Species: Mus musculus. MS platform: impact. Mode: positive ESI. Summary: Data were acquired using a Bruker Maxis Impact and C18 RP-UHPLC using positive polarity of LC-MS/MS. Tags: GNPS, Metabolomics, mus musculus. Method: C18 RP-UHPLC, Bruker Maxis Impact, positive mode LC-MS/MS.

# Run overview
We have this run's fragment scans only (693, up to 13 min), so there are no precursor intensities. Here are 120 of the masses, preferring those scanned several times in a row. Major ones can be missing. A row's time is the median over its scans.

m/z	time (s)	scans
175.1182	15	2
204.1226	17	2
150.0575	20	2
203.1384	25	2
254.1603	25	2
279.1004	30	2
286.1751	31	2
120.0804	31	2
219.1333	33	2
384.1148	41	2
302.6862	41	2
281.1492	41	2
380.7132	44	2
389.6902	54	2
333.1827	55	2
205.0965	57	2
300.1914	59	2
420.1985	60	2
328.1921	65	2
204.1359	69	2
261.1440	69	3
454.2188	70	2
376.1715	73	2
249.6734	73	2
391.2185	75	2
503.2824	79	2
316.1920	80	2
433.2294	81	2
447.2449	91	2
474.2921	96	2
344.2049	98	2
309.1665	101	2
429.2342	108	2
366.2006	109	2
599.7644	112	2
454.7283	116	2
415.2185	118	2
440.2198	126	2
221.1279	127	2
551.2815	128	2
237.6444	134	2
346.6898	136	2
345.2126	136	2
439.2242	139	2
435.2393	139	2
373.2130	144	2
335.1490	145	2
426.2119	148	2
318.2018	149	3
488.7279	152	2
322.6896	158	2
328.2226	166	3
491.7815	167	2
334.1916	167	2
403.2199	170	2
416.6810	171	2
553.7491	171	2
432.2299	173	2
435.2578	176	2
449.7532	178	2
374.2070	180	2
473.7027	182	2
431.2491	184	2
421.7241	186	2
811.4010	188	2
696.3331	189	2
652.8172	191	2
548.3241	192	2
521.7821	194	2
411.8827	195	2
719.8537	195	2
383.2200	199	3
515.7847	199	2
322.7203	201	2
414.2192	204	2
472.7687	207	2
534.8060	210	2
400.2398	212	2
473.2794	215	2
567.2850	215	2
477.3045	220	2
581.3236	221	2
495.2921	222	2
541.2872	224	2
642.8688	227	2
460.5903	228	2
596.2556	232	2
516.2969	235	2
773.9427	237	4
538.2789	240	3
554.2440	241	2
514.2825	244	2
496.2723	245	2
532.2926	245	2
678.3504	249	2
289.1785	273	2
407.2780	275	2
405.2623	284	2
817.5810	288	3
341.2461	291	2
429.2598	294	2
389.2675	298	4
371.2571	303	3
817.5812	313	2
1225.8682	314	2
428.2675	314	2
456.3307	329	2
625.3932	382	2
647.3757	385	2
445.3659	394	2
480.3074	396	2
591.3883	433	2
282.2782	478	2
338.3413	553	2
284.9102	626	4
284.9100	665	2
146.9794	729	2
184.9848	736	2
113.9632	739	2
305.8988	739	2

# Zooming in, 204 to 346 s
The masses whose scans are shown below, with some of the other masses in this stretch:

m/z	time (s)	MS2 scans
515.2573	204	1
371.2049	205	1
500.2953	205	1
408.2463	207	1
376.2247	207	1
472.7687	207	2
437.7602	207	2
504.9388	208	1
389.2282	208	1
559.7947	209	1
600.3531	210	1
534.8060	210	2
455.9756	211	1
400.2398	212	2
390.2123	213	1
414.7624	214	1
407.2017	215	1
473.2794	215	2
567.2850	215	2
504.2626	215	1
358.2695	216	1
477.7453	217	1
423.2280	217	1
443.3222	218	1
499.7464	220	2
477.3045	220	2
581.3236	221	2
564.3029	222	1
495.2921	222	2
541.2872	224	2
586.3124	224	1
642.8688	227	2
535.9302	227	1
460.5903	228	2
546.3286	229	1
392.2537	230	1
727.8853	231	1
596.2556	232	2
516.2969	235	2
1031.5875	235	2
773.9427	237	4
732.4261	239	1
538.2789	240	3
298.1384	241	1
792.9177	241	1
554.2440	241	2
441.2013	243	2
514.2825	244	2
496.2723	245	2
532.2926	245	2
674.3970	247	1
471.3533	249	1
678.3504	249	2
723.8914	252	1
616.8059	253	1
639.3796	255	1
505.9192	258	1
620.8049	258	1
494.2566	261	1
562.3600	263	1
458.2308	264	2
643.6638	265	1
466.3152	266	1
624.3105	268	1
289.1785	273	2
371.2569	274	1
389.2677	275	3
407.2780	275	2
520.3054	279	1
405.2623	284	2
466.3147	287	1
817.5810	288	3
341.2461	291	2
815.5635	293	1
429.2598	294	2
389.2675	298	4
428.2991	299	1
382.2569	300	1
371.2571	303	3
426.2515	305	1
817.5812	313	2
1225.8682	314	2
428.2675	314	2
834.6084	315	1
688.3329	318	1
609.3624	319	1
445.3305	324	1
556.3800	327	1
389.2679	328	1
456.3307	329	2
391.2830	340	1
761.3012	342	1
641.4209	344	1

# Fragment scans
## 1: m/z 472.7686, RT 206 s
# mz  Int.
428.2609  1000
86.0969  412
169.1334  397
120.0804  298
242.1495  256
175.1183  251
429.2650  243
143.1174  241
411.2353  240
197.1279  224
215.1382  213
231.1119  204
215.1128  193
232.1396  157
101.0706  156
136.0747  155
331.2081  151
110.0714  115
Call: Low-mass fragments fit 169.1334 C9H17N2O+, 143.1174 C7H15N2O+, 101.0706 C4H9N2O+. Formula: undetermined. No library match.

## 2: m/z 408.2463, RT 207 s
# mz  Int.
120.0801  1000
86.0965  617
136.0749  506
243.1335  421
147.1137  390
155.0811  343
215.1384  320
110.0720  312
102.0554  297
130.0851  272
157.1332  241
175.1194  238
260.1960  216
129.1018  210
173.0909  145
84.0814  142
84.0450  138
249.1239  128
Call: Tentative composition C21H34N3O5+. This scan alone may not settle the call.
Peaks: m/z 86.0965 C5H12N+; m/z 102.0554 C4H8NO2+; m/z 130.0851 C6H12NO2+; m/z 136.0749 C8H10NO+; m/z 155.0811 C7H11N2O2+; m/z 157.1332 C8H17N2O+; m/z 173.0909 C7H13N2O3+; m/z 215.1384 C10H19N2O3+; m/z 243.1335 C11H19N2O4+; m/z 260.1960 C12H26N3O3+

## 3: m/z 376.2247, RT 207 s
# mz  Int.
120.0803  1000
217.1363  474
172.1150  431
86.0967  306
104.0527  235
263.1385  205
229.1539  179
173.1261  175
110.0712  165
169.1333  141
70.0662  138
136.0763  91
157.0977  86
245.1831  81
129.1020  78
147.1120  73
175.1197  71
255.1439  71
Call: Ion C17H34N3O4S+, likely [M+H]+ of C17H33N3O4S; structure open. This scan alone may not settle the call.
Peaks: m/z 86.0967 C5H12N+; m/z 104.0527 C4H10NS+; m/z 110.0712 C5H8N3+; m/z 169.1333 C9H17N2O+; m/z 172.1150 C9H18NS+; m/z 217.1363 C10H21N2OS+; m/z 229.1539 C11H21N2O3+

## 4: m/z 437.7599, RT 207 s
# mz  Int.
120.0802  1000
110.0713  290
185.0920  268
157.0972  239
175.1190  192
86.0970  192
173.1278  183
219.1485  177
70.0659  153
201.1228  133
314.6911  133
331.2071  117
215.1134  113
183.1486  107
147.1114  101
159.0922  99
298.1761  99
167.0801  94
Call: Low-mass fragments fit 173.1278 C8H17N2O2+. Formula: undetermined. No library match.

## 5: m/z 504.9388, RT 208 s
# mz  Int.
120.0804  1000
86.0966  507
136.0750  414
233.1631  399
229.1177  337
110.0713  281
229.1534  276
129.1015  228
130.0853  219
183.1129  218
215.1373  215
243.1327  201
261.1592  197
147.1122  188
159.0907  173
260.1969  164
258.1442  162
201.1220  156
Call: Low-mass fragments fit 159.0907 C10H11N2+, 136.0750 C8H10NO+, 86.0966 C5H12N+. Formula: undetermined. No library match.

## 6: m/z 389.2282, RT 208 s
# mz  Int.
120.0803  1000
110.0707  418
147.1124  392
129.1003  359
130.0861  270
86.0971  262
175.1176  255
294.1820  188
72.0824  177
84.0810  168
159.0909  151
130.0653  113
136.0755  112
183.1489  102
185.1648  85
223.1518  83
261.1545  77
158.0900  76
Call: Tentative composition C18H33N2O7+. The call may need more than this one scan.
Peaks: m/z 84.0810 C5H10N+; m/z 130.0653 C9H8N+; m/z 130.0861 C6H12NO2+; m/z 136.0755 C8H10NO+; m/z 159.0909 C10H11N2+; m/z 183.1489 C10H19N2O+; m/z 185.1648 C10H21N2O+; m/z 223.1518 C10H23O5+; m/z 294.1820 C17H26O4+•

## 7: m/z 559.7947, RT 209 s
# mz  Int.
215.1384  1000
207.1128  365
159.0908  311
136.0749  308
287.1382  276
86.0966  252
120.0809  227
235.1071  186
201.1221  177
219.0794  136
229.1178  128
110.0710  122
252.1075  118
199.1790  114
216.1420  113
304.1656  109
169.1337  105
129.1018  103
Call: Low-mass fragments fit 159.0908 C10H11N2+, 136.0749 C8H10NO+, 86.0966 C5H12N+. Formula: undetermined. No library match.

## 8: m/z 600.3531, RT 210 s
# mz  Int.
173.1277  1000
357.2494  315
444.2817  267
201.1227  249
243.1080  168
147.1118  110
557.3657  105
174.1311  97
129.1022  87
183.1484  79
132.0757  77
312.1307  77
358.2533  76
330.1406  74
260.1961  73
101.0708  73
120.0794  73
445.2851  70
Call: Low-mass fragments fit 173.1277 C8H17N2O2+, 101.0708 C4H9N2O+. Formula: undetermined. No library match.

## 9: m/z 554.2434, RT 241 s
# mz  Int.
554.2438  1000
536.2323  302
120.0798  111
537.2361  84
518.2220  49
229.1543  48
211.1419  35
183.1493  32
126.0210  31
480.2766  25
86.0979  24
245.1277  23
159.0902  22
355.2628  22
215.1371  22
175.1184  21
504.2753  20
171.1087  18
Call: Losses from the precursor: H2O to 536.2323, 2 H2O to 518.2220. Low-mass fragments fit 159.0902 C10H11N2+. Formula: undetermined. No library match.

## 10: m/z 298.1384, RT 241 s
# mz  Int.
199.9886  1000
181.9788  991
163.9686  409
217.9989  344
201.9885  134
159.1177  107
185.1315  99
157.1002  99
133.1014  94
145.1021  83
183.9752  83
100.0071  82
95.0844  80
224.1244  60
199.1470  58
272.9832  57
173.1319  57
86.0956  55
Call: Low-mass fragments fit 157.1002 C12H13+, 95.0844 C7H11+, 86.0956 C5H12N+. Formula: undetermined. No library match.

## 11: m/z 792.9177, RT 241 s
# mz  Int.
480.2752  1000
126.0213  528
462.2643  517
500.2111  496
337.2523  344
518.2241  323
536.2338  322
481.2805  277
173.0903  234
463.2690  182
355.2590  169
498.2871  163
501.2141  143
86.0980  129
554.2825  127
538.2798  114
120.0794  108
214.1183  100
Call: Low-mass fragments fit 173.0903 C7H13N2O3+. Formula: undetermined. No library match.

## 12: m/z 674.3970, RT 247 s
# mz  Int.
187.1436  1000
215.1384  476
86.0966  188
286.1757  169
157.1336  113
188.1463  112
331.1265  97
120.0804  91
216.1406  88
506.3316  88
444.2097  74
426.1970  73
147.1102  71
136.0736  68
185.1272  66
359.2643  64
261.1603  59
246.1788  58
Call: Low-mass fragments fit 86.0966 C5H12N+. Formula: undetermined. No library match.

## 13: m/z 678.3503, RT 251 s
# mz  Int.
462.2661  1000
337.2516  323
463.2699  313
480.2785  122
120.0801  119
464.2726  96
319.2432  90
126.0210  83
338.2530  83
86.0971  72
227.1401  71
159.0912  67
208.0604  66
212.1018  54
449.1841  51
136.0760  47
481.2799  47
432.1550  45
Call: Tentatively CC(CCC(=O)NCCS(=O)(=O)O)C1CCC2C3C(O)CC4CC(OC5OC(CO)C(O)C(O)C5O)CCC4(C)C3CC(O)C12C or a related isomer (C32H55NO12S, [M+H]+).
Peaks: m/z 126.0210 C2H8NO3S+; m/z 208.0604 C10H10NO4+; m/z 319.2432 C21H35S+; m/z 337.2516 C24H33O+; m/z 462.2661 C22H40NO9+; m/z 480.2785 C22H42NO10+
Possible structures for C32H55NO12S [M+H]+ (probability): 0.43 CC(CCC(=O)NCCS(=O)(=O)O)C1CCC2C3C(O)CC4CC(OC5OC(CO)C(O)C(O)C5O)CCC4(C)C3CC(O)C12C; 0.57 none of these

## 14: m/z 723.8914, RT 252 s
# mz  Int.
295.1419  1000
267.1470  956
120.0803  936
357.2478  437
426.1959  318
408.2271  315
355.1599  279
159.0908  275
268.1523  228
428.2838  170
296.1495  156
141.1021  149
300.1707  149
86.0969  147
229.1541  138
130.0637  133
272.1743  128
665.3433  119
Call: Low-mass fragments fit 159.0908 C10H11N2+, 141.1021 C7H13N2O+, 130.0637 C9H8N+. Formula: undetermined. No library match.

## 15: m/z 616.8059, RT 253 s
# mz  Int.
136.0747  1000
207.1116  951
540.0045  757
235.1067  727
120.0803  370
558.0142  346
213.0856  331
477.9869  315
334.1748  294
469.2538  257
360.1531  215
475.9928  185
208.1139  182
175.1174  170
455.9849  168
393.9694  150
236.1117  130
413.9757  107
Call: Formula: undetermined. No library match.

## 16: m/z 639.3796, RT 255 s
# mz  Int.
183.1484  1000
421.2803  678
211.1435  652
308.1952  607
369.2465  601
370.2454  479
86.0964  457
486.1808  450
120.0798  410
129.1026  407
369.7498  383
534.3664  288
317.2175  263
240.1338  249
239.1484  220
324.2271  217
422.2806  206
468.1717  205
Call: Low-mass fragments fit 86.0964 C5H12N+. Formula: undetermined. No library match.

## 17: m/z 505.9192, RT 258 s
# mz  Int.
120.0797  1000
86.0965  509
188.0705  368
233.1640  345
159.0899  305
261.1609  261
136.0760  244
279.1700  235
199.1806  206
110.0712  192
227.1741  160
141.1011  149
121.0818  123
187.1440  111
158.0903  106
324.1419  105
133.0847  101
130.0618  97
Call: Low-mass fragments fit 86.0965 C5H12N+. Formula: undetermined. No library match.

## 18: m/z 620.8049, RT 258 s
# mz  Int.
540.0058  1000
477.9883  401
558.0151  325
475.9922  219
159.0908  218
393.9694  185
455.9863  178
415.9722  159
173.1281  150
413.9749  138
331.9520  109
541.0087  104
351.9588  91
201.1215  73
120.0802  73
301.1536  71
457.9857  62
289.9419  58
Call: Reads as inorganic or metal-containing ion.

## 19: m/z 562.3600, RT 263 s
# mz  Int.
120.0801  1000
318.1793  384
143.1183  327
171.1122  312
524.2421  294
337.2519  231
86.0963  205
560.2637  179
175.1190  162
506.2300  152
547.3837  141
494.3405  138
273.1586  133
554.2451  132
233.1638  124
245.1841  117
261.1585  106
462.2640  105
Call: Ion C29H48N5O6+, likely [M+H]+ of C29H47N5O6; structure open. This scan alone may not settle the call.
Peaks: m/z 86.0963 C5H12N+; m/z 171.1122 C8H15N2O2+; m/z 233.1638 C14H21N2O+; m/z 245.1841 C12H25N2O3+; m/z 261.1585 C15H21N2O2+; m/z 273.1586 C16H21N2O2+; m/z 318.1793 C17H24N3O3+; m/z 337.2519 C24H33O+

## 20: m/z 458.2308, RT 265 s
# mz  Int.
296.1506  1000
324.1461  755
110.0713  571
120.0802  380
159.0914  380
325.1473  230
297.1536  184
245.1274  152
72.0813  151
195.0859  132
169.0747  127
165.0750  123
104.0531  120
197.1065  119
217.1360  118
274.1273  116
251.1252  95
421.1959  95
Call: Low-mass fragments fit 159.0914 C10H11N2+. Tentative formulas, best first: C21H36N3O6S+, score 0.15. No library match.

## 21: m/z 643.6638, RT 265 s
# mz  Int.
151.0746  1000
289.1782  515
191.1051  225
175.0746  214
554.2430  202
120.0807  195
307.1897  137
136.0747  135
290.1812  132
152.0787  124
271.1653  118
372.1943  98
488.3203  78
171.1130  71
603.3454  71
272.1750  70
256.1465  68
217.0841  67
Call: Formula: undetermined. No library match.

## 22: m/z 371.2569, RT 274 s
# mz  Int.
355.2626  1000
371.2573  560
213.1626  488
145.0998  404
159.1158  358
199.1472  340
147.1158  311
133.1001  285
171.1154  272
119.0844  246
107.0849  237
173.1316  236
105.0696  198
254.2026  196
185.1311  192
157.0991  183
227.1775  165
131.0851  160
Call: Ion formula C24H35O3+; adduct and structure open.
Peaks: m/z 105.0696 C8H9+; m/z 107.0849 C8H11+; m/z 119.0844 C9H11+; m/z 131.0851 C10H11+; m/z 133.1001 C10H13+; m/z 145.0998 C11H13+; m/z 159.1158 C12H15+; m/z 171.1154 C13H15+; m/z 173.1316 C13H17+; m/z 185.1311 C14H17+; m/z 199.1472 C15H19+; m/z 213.1626 C16H21+; m/z 227.1775 C17H23+; m/z 254.2026 C19H26+•; m/z 371.2573 C24H35O3+ (precursor)

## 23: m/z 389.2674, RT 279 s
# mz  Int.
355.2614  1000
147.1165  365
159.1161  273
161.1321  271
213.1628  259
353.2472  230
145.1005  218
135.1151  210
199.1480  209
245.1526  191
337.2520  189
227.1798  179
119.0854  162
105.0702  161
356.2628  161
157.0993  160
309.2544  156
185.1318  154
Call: Ion formula C24H37O4+; adduct and structure open. Likely class: Steroids and steroid derivatives.
Peaks: m/z 105.0702 C8H9+; m/z 119.0854 C9H11+; m/z 135.1151 C10H15+; m/z 145.1005 C11H13+; m/z 159.1161 C12H15+; m/z 161.1321 C12H17+; m/z 185.1318 C14H17+; m/z 199.1480 C15H19+; m/z 213.1628 C16H21+; m/z 245.1526 C16H21O2+; m/z 353.2472 C24H33O2+ (loss of 2 H2O)

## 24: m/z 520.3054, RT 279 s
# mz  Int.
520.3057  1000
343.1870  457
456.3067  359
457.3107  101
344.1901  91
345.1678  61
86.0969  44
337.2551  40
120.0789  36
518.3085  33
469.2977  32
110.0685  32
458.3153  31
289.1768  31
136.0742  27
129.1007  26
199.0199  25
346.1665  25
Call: Ion C27H47NNaO5S+, likely [M+Na]+ of C27H47NO5S; structure open. This ion alone may not settle the call.
Peaks: m/z 86.0969 C5H12N+; m/z 136.0742 C8H10NO+; m/z 199.0199 C12H7OS+; m/z 289.1768 C16H26NaO3+; m/z 337.2551 C21H37OS+; m/z 343.1870 C19H28NaO4+; m/z 345.1678 C15H30NaO5S+; m/z 346.1665 C16H28NO5S+; m/z 456.3067 C26H43NNaO4+ (loss of CH4OS); m/z 469.2977 C26H45O5S+ (loss of CH2NNa); m/z 520.3057 C27H47NNaO5S+ (precursor)

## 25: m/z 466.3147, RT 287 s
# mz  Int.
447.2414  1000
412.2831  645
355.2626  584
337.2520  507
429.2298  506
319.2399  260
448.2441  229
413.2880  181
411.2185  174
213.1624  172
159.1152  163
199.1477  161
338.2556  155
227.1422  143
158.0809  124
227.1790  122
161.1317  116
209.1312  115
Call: Ion formula C26H44NO6+; adduct and structure open. Likely class: Steroids and steroid derivatives.
Peaks: m/z 158.0809 C7H12NO3+; m/z 159.1152 C12H15+; m/z 161.1317 C12H17+; m/z 199.1477 C15H19+; m/z 209.1312 C16H17+; m/z 213.1624 C16H21+; m/z 227.1422 C16H19O+; m/z 227.1790 C17H23+; m/z 319.2399 C24H31+; m/z 337.2520 C24H33O+; m/z 355.2626 C24H35O2+; m/z 412.2831 C26H38NO3+ (loss of 3 H2O)

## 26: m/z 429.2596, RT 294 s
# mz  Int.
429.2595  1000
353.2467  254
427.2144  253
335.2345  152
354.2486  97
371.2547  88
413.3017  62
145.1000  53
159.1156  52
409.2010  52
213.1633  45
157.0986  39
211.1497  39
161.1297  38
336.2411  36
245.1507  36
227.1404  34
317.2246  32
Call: [M+Na]+ of C24H38O5; best candidate, uncertain: 7-Ketodeoxycholic acid, CC(CCC(=O)O)C1CCC2C3C(=O)CC4CC(O)CCC4(C)C3CC(O)C12C.
Peaks: m/z 145.1000 C11H13+; m/z 159.1156 C12H15+; m/z 213.1633 C16H21+; m/z 227.1404 C14H20NaO+; m/z 245.1507 C14H22NaO2+; m/z 336.2411 C22H33NaO+•; m/z 353.2467 C24H33O2+; m/z 429.2595 C24H38NaO5+ (precursor)
Possible structures for C24H38O5 [M+Na]+ (probability): 0.53 7-Ketodeoxycholic acid, CC(CCC(=O)O)C1CCC2C3C(=O)CC4CC(O)CCC4(C)C3CC(O)C12C; 0.07 CC(CCC(=O)O)C1CCC2C3C(=O)C(O)C4CC(O)CCC4(C)C3CCC12C; 0.06 CC(CCC(=O)O)C1CCC2C3C(=O)CC4CC(O)CCC4(C)C3C(O)CC12C; 0.34 none of these

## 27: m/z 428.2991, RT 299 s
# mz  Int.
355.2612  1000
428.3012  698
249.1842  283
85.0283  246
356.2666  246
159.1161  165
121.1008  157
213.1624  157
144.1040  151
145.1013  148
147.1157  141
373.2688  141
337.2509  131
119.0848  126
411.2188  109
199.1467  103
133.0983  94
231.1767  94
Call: Low-mass fragments fit 159.1161 C12H15+, 121.1008 C9H13+, 119.0848 C9H11+, 85.0283 C4H5O2+. Formula: undetermined. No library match.

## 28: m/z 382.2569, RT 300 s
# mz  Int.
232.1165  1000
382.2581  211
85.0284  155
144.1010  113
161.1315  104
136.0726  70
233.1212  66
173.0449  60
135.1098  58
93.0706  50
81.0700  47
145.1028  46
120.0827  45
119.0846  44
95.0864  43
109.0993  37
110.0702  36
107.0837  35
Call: Ion C21H36NO5+, likely [M+H]+ of C21H35NO5; structure open.
Peaks: m/z 81.0700 C6H9+; m/z 85.0284 C4H5O2+; m/z 119.0846 C9H11+; m/z 144.1010 C7H14NO2+; m/z 161.1315 C12H17+; m/z 232.1165 C10H18NO5+; m/z 382.2581 C21H36NO5+ (precursor)

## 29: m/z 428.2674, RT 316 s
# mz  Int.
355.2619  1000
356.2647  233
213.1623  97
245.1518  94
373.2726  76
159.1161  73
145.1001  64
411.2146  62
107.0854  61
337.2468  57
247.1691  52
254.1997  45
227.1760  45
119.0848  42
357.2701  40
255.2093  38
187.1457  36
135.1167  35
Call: Low-mass fragments fit 159.1161 C12H15+, 145.1001 C11H13+, 107.0854 C8H11+. Formula: undetermined. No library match.

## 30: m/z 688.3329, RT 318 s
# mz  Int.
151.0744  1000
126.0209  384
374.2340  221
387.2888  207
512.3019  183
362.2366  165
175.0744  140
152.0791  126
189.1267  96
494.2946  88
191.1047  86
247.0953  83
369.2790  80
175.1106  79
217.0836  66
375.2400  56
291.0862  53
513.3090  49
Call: Tentative composition C33H54NO12S+.
Peaks: m/z 126.0209 C2H8NO3S+; m/z 151.0744 C9H11O2+; m/z 175.0744 C11H11O2+; m/z 189.1267 C13H17O+; m/z 191.1047 C12H15O2+; m/z 247.0953 C14H15O4+; m/z 291.0862 C15H15O6+; m/z 369.2790 C22H41O2S+; m/z 374.2340 C19H36NO4S+; m/z 494.2946 C23H44NO10+; m/z 512.3019 C27H46NO6S+
Possible structures for C33H53NO12S [M+H]+ (probability): 0.11 Cc1c(OC2OC(C(=O)O)C(O)C(O)C2O)cc2c(c1C)OC(C)(CCCC(C)CCCC(C)CCC(=O)NCCS(=O)(=O)O)CC2 (in silico); 0.89 none of these

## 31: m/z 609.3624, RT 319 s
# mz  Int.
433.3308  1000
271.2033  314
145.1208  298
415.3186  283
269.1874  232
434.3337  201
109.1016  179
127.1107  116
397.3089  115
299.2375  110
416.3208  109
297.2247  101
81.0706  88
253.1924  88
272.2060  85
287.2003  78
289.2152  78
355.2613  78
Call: Ion C33H53O10+, likely [M+H]+ of C33H52O10; structure open.
Peaks: m/z 109.1016 C8H13+; m/z 127.1107 C8H15O+; m/z 145.1208 C8H17O2+; m/z 269.1874 C19H25O+; m/z 271.2033 C19H27O+; m/z 287.2003 C19H27O2+; m/z 289.2152 C19H29O2+; m/z 355.2613 C24H35O2+; m/z 397.3089 C27H41O2+; m/z 415.3186 C27H43O3+; m/z 433.3308 C27H45O4+

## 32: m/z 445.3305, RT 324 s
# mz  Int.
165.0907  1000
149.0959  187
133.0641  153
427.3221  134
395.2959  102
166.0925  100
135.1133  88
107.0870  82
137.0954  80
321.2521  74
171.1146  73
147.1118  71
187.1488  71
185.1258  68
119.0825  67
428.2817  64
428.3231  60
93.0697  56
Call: Tentative composition C28H45O4+.
Peaks: m/z 93.0697 C7H9+; m/z 133.0641 C9H9O+; m/z 137.0954 C9H13O+; m/z 149.0959 C10H13O+; m/z 165.0907 C10H13O2+
Possible structures for C28H44O4 [M+H]+ (probability): 0.11 1alpha,24,25-Trihydroxyvitamin D2, C=C1C(=CC=C2CCCC3(C)C2CCC3C(C)C=CC(C)(O)C(C)(C)O)CC(O)CC1O; 0.09 C=C1C(=CC=C2CCCC3(C)C2CCC3C(C)C2CCC(C(C)(C)O)O2)CC(O)CC1O; 0.80 none of these

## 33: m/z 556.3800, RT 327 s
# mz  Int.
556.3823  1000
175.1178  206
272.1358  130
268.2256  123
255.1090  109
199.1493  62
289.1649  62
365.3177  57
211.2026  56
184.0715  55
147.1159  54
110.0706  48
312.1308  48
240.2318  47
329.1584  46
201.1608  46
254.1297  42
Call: Low-mass fragments fit 110.0706 C5H8N3+. Formula: undetermined. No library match.

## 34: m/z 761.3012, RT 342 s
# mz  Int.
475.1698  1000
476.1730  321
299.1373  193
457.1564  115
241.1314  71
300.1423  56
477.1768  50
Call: Ion C39H45N4O12+, likely [M+H]+ of C39H44N4O12; structure open.
Peaks: m/z 241.1314 C15H17N2O+; m/z 299.1373 C17H19N2O3+; m/z 475.1698 C23H27N2O9+
Possible structures for C39H44N4O12 [M+H]+ (probability): 0.22 Bilirubin glucuronide, C=CC1=C(C)C(=Cc2[nH]c(Cc3[nH]c(C=C4NC(=O)C(C)=C4C=C)c(C)c3CCC(=O)O)c(CCC(=O)OC3OC(C(=O)O)C(O)C(O)C3O)c2C)NC1=O; 0.13 mono(glucosyluronic acid)bilirubin, C=CC1=C(C)C(=Cc2[nH]c(Cc3[nH]c(C=C4NC(=O)C(C)=C4C=C)c(C)c3CCC(=O)OC3OC(C(=O)O)C(O)C(O)C3O)c(CCC(=O)O)c2C)NC1=O; 0.12 C=CC1=C(C)C(=Cc2[nH]c(Cc3[nH]c(C=C4NC(=O)C(C)=C4C=C)c(C)c3CCC(=O)O)c(CCC(=O)OC3C(O)OC(C(=O)O)C(O)C3O)c2C)NC1=O; 0.04 C=CC1=C(C)C(=Cc2[nH]c(Cc3[nH]c(C=C4NC(=O)C(C)=C4C=C)c(C)c3CCC(=O)OC3C(O)C(O)OC(C(=O)O)C3O)c(CCC(=O)O)c2C)NC1=O; 0.03 C=CC1=C(C)C(=Cc2[nH]c(Cc3[nH]c(C=C4NC(=O)C(C)=C4C=C)c(C)c3CCC(=O)O)c(CCC(=O)OC3C(O)C(O)OC(C(=O)O)C3O)c2C)NC1=O; 0.46 none of these

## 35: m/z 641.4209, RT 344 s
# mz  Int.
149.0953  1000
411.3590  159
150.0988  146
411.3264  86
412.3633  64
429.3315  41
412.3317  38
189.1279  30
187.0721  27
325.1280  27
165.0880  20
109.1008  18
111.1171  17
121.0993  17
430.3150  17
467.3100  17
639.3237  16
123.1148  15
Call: Low-mass fragments fit 149.0953 C10H13O+. Formula: undetermined. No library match.

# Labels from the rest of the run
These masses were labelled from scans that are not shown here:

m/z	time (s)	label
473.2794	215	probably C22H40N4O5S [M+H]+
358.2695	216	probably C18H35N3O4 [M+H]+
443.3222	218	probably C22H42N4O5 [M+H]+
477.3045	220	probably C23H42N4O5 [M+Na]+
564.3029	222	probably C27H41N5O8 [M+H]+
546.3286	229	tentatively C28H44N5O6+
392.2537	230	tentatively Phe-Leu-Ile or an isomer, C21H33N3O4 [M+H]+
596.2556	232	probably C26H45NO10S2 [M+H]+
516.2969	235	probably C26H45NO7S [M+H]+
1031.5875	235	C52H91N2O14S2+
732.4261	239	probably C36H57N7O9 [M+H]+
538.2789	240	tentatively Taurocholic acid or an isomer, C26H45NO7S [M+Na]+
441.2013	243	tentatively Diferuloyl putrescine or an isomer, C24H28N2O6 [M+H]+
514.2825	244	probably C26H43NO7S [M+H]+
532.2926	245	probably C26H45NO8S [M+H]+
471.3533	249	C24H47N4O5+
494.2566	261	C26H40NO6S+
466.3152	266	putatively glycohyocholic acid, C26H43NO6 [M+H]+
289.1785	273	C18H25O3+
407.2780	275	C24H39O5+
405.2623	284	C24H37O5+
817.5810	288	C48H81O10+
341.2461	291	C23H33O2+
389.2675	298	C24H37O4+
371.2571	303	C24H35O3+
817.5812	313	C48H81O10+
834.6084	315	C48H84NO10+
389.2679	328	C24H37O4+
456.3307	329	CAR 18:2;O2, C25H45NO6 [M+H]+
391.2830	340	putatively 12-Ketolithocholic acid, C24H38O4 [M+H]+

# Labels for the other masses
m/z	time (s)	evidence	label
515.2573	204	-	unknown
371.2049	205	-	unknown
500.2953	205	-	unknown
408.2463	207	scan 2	tentatively C21H34N3O5+
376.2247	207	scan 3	probably C17H33N3O4S [M+H]+
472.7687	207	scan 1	unknown
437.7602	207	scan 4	unknown
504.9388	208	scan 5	unknown
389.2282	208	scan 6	tentatively C18H33N2O7+
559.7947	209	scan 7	unknown
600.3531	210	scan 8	unknown
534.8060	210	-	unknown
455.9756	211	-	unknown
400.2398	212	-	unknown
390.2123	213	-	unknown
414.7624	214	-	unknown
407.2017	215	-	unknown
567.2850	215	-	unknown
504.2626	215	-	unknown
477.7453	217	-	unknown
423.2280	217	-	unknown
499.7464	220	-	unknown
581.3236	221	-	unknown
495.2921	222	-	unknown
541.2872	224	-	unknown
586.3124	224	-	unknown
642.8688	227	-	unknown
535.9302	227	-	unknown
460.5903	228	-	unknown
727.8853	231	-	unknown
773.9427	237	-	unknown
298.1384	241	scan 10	unknown
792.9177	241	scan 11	unknown
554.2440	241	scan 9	unknown
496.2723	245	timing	probably [M+H-2H2O]+ of the molecule that gives 532.2926 (C26H45NO8S)
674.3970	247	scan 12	unknown
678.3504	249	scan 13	tentatively CC(CCC(=O)NCCS(=O)(=O)O)C1CCC2C3C(O)CC4CC(OC5OC(CO)C(O)C(O)C5O)CCC4(C)C3CC(O)C12C or an isomer, C32H55NO12S [M+H]+
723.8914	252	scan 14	unknown
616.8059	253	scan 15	unknown
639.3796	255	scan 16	unknown
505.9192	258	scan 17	unknown
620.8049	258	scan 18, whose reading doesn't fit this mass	unknown
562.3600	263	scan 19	probably C29H47N5O6 [M+H]+
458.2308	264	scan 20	unknown
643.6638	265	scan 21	unknown
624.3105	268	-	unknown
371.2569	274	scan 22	C24H35O3+
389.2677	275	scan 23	C24H37O4+
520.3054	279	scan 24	probably C27H47NO5S [M+Na]+
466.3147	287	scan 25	C26H44NO6+
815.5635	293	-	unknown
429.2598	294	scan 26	tentatively 7-Ketodeoxycholic acid, C24H38O5 [M+Na]+
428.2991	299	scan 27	unknown
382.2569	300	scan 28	probably C21H35NO5 [M+H]+
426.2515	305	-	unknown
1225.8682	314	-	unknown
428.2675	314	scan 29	unknown
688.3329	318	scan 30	tentatively C33H54NO12S+
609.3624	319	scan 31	probably C33H52O10 [M+H]+
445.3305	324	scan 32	tentatively C28H45O4+
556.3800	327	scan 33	unknown
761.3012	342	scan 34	probably C39H44N4O12 [M+H]+
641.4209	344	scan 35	unknown

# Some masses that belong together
- At 245 s, 2 masses probably come from one molecule, C26H45NO8S: 532.2926 [M+H]+ and 496.2723 [M+H-2H2O]+.